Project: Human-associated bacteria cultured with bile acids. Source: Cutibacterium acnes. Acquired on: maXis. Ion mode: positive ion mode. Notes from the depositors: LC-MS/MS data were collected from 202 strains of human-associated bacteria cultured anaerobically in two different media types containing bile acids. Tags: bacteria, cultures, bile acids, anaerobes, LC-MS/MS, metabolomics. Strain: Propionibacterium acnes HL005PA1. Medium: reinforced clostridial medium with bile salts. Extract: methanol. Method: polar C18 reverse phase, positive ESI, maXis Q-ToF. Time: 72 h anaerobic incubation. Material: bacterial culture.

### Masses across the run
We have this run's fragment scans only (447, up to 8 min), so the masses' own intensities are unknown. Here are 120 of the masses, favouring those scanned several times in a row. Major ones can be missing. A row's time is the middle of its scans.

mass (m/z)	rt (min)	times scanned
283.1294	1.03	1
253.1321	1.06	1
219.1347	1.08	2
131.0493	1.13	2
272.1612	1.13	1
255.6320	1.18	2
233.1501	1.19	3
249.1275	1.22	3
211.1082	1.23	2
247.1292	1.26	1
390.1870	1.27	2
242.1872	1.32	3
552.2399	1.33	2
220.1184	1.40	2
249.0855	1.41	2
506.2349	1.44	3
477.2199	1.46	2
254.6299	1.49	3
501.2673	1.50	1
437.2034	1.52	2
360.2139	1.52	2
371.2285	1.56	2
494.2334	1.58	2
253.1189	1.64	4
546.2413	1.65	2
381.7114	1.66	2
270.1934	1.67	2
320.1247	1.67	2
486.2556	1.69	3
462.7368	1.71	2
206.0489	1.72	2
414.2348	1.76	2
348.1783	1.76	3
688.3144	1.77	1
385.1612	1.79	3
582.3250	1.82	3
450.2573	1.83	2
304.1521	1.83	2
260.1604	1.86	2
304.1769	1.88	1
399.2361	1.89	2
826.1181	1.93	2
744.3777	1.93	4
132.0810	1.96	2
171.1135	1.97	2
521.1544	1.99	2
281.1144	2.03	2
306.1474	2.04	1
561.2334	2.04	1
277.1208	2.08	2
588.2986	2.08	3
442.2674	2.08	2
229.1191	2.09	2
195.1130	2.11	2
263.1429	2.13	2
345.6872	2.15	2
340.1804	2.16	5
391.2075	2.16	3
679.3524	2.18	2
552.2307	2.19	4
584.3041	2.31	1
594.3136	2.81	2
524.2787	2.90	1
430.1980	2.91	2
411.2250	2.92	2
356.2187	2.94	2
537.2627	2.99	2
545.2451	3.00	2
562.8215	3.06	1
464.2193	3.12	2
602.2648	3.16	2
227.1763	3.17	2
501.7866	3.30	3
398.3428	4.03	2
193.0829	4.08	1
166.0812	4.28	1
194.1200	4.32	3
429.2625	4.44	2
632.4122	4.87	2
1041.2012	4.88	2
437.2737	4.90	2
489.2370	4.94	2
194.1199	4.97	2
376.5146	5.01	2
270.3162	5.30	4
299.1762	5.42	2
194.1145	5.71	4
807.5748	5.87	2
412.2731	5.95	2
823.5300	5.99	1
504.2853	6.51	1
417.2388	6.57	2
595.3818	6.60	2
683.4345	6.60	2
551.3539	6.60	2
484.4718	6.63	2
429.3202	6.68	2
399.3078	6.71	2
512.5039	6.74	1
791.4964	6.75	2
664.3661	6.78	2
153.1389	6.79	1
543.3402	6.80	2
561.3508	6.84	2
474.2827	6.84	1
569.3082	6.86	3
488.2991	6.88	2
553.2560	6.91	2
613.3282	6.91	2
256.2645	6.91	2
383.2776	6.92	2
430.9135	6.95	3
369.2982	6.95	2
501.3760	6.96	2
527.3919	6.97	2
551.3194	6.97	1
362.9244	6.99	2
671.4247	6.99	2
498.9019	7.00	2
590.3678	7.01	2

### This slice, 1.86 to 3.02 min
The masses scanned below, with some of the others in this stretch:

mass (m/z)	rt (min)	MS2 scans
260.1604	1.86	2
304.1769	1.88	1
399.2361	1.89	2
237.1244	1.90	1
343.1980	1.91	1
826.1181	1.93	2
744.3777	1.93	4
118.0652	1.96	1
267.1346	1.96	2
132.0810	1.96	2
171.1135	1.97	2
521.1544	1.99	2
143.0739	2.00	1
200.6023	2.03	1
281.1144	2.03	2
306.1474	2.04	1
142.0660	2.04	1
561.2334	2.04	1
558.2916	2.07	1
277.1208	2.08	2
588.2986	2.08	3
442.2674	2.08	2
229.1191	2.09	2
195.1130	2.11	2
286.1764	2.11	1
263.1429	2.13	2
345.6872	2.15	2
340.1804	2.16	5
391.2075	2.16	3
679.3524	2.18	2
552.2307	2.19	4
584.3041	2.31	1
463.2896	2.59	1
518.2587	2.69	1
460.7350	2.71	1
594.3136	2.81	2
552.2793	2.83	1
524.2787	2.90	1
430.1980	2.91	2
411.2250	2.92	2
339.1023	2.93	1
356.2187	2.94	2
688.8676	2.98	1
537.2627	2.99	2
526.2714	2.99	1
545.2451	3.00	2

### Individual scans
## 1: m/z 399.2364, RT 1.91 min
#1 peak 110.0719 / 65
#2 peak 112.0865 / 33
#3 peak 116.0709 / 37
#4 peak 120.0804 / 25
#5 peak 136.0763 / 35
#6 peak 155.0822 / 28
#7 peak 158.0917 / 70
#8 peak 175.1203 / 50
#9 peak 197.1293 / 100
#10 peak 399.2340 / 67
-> [M+H]+ of C17H30N6O5; a weak lead is Pyroglutamylisoleucylarginine, CCC(C)C(NC(=O)C1CCC(=O)N1)C(=O)NC(CCCN=C(N)N)C(=O)O or something close to it. A better scan would help confirm this. (p = 0.53).
Peak assignments:
  110.0719: C5H8N3+
  112.0865: C5H10N3+
  116.0709: C5H10NO2+
  120.0804: C8H10N+
  136.0763: C8H10NO+
  155.0822: C7H11N2O2+
  158.0917: C6H12N3O2+
  197.1293: C10H17N2O2+
  399.2340: C17H31N6O5+ (precursor)
Chance of each structure for C17H30N6O5 [M+H]+:
  Pyroglutamylisoleucylarginine, CCC(C)C(NC(=O)C1CCC(=O)N1)C(=O)NC(CCCN=C(N)N)C(=O)O (0.12)
  CC(C)CC(NC(=O)C1CCC(=O)N1)C(=O)NC(CCCN=C(N)N)C(=O)O (0.06)
  something else (0.82)

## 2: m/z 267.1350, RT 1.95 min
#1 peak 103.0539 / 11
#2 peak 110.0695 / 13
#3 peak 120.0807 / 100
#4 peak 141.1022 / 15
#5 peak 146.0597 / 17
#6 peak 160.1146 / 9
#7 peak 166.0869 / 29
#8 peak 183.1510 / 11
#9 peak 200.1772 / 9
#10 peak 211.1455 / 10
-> Likely formula C13H18N2O4 ([M+H]+, ion C13H19N2O4+). A better scan would help confirm this. (p = 0.89).
Peak assignments:
  103.0539: C8H7+
  120.0807: C8H10N+
  141.1022: C7H13N2O+
  146.0597: C9H8NO+
  166.0869: C9H12NO2+
  211.1455: C11H19N2O2+ loss of C2O2
Chance of each structure for C13H18N2O4 [M+H]+:
  H-Thr-Phe-OH, CC(O)C(N)C(=O)NC(Cc1ccccc1)C(=O)O (0.16)
  something else (0.84)

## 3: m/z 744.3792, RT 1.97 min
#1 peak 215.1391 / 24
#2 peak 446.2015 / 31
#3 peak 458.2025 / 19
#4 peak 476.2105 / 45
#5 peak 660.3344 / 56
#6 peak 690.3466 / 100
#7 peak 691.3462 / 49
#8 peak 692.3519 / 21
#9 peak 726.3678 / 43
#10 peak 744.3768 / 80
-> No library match. No confident formula. Mass differences fit H2O to 726.3678, 3 H2O to 690.3466.

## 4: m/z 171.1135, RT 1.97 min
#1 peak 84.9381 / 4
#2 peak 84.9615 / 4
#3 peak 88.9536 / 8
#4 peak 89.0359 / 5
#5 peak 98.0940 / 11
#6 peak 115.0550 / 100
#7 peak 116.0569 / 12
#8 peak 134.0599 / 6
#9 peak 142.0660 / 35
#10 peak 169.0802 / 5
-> Ion formula probably C8H15N2O2+. Some main peaks are unassigned, so the spectrum may be mixed.

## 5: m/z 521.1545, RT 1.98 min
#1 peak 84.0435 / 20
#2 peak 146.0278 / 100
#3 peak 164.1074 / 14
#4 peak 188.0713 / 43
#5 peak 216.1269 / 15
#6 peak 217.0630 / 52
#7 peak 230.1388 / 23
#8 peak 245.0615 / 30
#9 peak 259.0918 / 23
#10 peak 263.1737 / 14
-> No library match. No confident formula. By mass alone: 164.1074 C10H14NO+, 84.0435 C4H6NO+.

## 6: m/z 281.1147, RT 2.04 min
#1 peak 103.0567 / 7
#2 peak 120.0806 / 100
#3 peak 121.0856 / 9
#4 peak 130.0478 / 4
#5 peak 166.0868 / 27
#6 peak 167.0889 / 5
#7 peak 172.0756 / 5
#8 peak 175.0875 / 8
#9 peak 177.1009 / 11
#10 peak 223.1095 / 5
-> Likely formula C13H16N2O5 ([M+H]+, ion C13H17N2O5+). (p = 0.84). Class: Carboxylic acids and derivatives.
Peak assignments:
  120.0806: C8H10N+
  166.0868: C9H12NO2+
  172.0756: C11H10NO+
  175.0875: C10H11N2O+
Chance of each structure for C13H16N2O5 [M+H]+:
  Asp-Phe, NC(CC(=O)O)C(=O)NC(Cc1ccccc1)C(=O)O (0.26)
  H-phe-asp-oh, NC(Cc1ccccc1)C(=O)NC(CC(=O)O)C(=O)O (0.12)
  beta-aspartyl-phenylalanine, NC(CC(=O)NC(Cc1ccccc1)C(=O)O)C(=O)O (0.04)
  O=C(O)NCCC(=O)NC(Cc1ccccc1)C(=O)O (in silico) (0.03)
  something else (0.55)

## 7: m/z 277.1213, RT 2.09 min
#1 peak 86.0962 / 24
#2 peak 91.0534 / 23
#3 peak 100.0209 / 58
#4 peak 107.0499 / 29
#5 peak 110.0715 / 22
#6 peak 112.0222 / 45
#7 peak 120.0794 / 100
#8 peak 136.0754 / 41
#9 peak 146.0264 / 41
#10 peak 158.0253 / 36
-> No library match. No confident formula. By mass alone: 107.0499 C7H7O+, 91.0534 C7H7+, 86.0962 C5H12N+.

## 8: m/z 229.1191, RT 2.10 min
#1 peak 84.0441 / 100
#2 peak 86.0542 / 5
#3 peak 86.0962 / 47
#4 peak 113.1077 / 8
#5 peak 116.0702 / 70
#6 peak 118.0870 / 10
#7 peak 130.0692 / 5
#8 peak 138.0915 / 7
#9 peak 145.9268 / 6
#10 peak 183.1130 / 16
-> Likely formula C10H16N2O4 ([M+H]+, ion C10H17N2O4+). (p = 0.75). Class: Carboxylic acids and derivatives.
Peak assignments:
  84.0441: C4H6NO+
  86.0962: C5H12N+
  113.1077: C6H13N2+
  116.0702: C5H10NO2+
  118.0870: C5H12NO2+
  138.0915: C8H12NO+ loss of C2H5NO3
  183.1130: C9H15N2O2+ loss of CH2O2

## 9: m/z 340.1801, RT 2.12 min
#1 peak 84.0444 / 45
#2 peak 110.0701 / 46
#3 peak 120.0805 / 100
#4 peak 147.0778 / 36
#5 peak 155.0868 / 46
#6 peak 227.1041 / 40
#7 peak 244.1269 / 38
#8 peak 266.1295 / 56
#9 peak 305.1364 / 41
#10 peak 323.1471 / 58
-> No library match. No confident formula. By mass alone: 120.0805 C8H10N+, 84.0444 C4H6NO+.

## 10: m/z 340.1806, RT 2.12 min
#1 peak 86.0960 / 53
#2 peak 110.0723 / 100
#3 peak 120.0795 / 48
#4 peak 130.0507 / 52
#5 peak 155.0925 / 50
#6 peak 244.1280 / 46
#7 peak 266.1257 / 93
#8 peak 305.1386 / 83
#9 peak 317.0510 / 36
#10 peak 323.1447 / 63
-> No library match. No confident formula. By mass alone: 155.0925 C6H11N4O+, 130.0507 C5H8NO3+, 86.0960 C5H12N+.

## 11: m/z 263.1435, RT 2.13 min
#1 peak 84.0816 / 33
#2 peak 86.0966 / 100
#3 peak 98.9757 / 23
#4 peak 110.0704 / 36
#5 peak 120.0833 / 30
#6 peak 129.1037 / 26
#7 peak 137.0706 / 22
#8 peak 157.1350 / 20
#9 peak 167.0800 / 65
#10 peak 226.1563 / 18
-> The ion is C11H23N2O3S+. A better scan would help confirm this.

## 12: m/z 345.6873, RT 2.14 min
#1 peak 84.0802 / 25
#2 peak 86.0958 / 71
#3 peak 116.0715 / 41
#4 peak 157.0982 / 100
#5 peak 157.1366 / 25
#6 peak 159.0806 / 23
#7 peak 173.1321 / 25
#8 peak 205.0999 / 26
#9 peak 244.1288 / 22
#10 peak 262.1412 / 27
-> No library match. No confident formula. By mass alone: 116.0715 C5H10NO2+, 86.0958 C5H12N+, 84.0802 C5H10N+.

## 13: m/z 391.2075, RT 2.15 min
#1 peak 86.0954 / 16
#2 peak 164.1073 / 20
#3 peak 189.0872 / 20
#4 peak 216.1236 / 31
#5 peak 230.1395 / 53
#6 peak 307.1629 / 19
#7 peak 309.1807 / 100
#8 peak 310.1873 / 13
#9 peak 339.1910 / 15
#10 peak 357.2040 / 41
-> Likely formula C17H30N2O8 ([M+H]+, ion C17H31N2O8+). A better scan would help confirm this. (p = 0.75).
Peak assignments:
  164.1073: C10H14NO+
  189.0872: C7H13N2O4+
  216.1236: C10H18NO4+
  230.1395: C11H20NO4+
  309.1807: C16H25N2O4+
  310.1873: C13H28NO7+ loss of C4H3NO

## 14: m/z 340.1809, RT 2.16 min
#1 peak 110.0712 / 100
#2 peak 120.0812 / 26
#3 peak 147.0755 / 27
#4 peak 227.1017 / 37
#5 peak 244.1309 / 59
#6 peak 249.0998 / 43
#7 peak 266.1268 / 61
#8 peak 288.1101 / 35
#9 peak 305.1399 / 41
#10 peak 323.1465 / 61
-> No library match. No confident formula. By mass alone: 120.0812 C8H10N+, 110.0712 C5H8N3+.

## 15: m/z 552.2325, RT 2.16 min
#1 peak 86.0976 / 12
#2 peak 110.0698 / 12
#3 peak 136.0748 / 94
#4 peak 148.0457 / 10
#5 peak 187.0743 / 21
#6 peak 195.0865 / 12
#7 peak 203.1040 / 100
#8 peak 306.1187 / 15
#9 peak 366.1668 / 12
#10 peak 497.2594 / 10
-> Likely formula C24H33N5O10 ([M+H]+, ion C24H34N5O10+). (p = 0.91). Class: Polypeptides. A better scan would help confirm this.
Peak assignments:
  187.0743: C10H9N3O+•
  195.0865: C7H15O6+
  366.1668: C17H24N3O6+
Chance of each structure for C24H33N5O10 [M+H]+:
  CC(NC(=O)C(N)CC(=O)O)C(=O)NC(Cc1ccc(O)cc1)C(=O)N1CCCC1C(=O)NC(CO)C(=O)O (0.49)
  something else (0.51)

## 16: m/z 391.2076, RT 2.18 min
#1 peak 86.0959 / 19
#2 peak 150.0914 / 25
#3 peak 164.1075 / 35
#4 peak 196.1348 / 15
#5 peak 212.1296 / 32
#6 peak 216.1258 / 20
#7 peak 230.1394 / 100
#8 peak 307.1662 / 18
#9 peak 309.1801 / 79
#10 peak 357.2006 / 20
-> Likely formula C17H30N2O8 ([M+H]+, ion C17H31N2O8+). A better scan would help confirm this. (p = 0.75).
Peak assignments:
  86.0959: C5H12N+
  150.0914: C9H12NO+
  164.1075: C10H14NO+
  230.1394: C11H20NO4+
  307.1662: C16H23N2O4+
  309.1801: C16H25N2O4+

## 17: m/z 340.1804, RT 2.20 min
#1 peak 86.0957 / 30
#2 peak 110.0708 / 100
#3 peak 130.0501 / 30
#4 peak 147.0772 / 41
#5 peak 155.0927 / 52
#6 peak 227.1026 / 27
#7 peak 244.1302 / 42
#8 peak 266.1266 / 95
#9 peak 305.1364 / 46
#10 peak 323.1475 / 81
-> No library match. No confident formula. By mass alone: 130.0501 C5H8NO3+, 110.0708 C5H8N3+, 86.0957 C5H12N+.

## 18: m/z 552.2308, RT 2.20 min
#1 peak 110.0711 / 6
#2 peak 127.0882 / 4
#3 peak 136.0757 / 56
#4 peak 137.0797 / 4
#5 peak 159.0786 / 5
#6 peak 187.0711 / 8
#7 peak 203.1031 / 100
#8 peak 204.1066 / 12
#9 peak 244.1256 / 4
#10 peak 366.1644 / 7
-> [M+H]+ of C24H33N5O10; a weak lead is CC(NC(=O)C(N)CC(=O)O)C(=O)NC(Cc1ccc(O)cc1)C(=O)N1CCCC1C(=O)NC(CO)C(=O)O or something close to it. (p = 0.53). Class: Polypeptides.
Peak assignments:
  110.0711: C5H8N3+
  136.0757: C8H10NO+
  187.0711: C7H11N2O4+
  203.1031: C8H15N2O4+
  244.1256: C5H18N5O6+
  366.1644: C17H24N3O6+

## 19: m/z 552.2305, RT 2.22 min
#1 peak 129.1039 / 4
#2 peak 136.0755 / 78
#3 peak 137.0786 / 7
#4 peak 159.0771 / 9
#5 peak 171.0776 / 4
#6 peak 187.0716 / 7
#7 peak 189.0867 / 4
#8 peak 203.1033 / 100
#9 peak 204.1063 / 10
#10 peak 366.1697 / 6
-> [M+H]+ of C24H33N5O10; a weak lead is CC(NC(=O)C(N)CC(=O)O)C(=O)NC(Cc1ccc(O)cc1)C(=O)N1CCCC1C(=O)NC(CO)C(=O)O or something close to it. (p = 0.53).
Peak assignments:
  136.0755: C8H10NO+
  159.0771: C6H11N2O3+
  187.0716: C7H11N2O4+
  189.0867: C7H13N2O4+
  203.1033: C8H15N2O4+
  366.1697: C22H24NO4+

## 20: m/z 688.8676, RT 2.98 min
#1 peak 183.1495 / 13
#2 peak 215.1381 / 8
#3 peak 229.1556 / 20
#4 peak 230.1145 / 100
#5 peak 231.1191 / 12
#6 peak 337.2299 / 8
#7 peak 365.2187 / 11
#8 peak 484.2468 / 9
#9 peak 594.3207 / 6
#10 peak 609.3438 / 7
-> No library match. No confident formula.

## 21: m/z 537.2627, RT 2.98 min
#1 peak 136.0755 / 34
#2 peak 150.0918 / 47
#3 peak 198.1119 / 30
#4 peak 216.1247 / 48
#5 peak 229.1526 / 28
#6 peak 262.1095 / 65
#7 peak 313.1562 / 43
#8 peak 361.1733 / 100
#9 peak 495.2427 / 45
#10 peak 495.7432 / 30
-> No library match. No confident formula. By mass alone: 150.0918 C9H12NO+.

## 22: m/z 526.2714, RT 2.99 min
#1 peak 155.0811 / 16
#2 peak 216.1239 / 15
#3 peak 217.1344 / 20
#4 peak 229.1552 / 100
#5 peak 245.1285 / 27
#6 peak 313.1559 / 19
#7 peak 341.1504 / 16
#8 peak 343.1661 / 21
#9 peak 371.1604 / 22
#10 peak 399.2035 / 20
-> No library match. No confident formula.

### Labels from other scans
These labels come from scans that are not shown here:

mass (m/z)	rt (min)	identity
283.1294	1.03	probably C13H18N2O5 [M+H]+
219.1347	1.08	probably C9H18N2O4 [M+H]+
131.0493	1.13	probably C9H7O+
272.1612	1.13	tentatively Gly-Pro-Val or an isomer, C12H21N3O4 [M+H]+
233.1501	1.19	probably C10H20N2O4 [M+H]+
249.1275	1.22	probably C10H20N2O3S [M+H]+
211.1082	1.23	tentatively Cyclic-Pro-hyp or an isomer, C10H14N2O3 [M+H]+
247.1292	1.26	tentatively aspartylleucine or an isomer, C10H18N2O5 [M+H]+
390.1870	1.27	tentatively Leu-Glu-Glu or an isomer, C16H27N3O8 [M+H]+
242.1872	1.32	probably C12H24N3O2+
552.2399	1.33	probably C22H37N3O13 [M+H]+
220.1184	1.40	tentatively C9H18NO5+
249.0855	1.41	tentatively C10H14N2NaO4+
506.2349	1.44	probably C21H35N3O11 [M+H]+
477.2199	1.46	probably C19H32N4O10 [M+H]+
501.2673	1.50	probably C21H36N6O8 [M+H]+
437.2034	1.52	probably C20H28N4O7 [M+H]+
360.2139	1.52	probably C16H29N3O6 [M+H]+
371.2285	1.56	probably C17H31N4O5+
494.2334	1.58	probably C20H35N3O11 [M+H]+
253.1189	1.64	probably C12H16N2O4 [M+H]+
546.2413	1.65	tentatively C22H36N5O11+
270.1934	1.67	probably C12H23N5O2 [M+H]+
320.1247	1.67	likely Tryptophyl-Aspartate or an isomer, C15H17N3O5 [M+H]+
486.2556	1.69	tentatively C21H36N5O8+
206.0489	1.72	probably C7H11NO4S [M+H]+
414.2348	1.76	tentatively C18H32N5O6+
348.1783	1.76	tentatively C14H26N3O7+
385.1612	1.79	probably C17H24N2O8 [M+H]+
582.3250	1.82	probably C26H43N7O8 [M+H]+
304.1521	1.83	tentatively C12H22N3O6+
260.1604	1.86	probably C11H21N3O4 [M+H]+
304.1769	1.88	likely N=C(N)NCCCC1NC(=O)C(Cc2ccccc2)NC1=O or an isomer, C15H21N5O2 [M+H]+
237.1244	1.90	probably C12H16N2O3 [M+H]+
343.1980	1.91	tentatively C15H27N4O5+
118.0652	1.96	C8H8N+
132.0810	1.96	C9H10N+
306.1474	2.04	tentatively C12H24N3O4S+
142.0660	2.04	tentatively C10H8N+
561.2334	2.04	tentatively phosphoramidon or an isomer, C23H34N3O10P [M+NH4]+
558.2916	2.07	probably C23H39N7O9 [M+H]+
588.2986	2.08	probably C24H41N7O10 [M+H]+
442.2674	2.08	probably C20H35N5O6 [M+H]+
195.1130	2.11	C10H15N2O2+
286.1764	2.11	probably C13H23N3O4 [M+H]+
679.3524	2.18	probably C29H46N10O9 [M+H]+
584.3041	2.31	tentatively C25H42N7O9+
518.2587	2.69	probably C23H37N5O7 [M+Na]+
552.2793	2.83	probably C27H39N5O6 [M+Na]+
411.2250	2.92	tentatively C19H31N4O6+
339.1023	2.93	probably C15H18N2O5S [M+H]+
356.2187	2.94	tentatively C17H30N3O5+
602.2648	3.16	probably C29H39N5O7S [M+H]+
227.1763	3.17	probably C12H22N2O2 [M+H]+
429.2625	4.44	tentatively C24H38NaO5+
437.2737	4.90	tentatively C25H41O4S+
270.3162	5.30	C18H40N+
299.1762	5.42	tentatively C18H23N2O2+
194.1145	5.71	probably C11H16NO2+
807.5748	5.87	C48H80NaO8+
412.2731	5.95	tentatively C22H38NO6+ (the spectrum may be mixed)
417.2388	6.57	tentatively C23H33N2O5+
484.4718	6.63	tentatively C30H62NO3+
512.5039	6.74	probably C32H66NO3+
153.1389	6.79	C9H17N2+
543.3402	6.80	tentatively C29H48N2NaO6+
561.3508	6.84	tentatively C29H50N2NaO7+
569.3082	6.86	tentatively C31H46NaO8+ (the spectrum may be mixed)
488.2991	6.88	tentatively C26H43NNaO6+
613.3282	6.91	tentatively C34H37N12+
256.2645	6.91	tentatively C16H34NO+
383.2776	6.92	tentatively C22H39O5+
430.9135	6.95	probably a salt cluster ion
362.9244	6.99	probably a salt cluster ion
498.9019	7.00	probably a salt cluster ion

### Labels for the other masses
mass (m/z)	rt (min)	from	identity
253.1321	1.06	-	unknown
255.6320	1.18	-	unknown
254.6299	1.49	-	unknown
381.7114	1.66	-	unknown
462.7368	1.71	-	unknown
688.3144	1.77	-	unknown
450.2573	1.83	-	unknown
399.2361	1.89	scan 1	tentatively Pyroglutamylisoleucylarginine or an isomer, C17H30N6O5 [M+H]+
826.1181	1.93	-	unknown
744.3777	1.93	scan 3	unknown
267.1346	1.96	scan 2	probably C13H18N2O4 [M+H]+
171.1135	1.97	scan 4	tentatively C8H15N2O2+ (the spectrum may be mixed)
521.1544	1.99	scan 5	unknown
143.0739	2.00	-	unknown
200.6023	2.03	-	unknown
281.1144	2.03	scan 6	probably C13H16N2O5 [M+H]+
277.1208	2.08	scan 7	unknown
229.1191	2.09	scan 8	probably C10H16N2O4 [M+H]+
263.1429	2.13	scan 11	probably C11H23N2O3S+
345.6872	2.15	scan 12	unknown
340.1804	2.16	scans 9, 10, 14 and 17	unknown
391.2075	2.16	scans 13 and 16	probably C17H30N2O8 [M+H]+
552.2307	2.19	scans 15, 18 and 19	tentatively CC(NC(=O)C(N)CC(=O)O)C(=O)NC(Cc1ccc(O)cc1)C(=O)N1CCCC1C(=O)NC(CO)C(=O)O or an isomer, C24H33N5O10 [M+H]+
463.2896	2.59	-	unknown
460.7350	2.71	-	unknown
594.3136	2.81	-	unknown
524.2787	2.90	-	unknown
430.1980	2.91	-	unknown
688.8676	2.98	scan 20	unknown
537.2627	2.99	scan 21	unknown
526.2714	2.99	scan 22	unknown
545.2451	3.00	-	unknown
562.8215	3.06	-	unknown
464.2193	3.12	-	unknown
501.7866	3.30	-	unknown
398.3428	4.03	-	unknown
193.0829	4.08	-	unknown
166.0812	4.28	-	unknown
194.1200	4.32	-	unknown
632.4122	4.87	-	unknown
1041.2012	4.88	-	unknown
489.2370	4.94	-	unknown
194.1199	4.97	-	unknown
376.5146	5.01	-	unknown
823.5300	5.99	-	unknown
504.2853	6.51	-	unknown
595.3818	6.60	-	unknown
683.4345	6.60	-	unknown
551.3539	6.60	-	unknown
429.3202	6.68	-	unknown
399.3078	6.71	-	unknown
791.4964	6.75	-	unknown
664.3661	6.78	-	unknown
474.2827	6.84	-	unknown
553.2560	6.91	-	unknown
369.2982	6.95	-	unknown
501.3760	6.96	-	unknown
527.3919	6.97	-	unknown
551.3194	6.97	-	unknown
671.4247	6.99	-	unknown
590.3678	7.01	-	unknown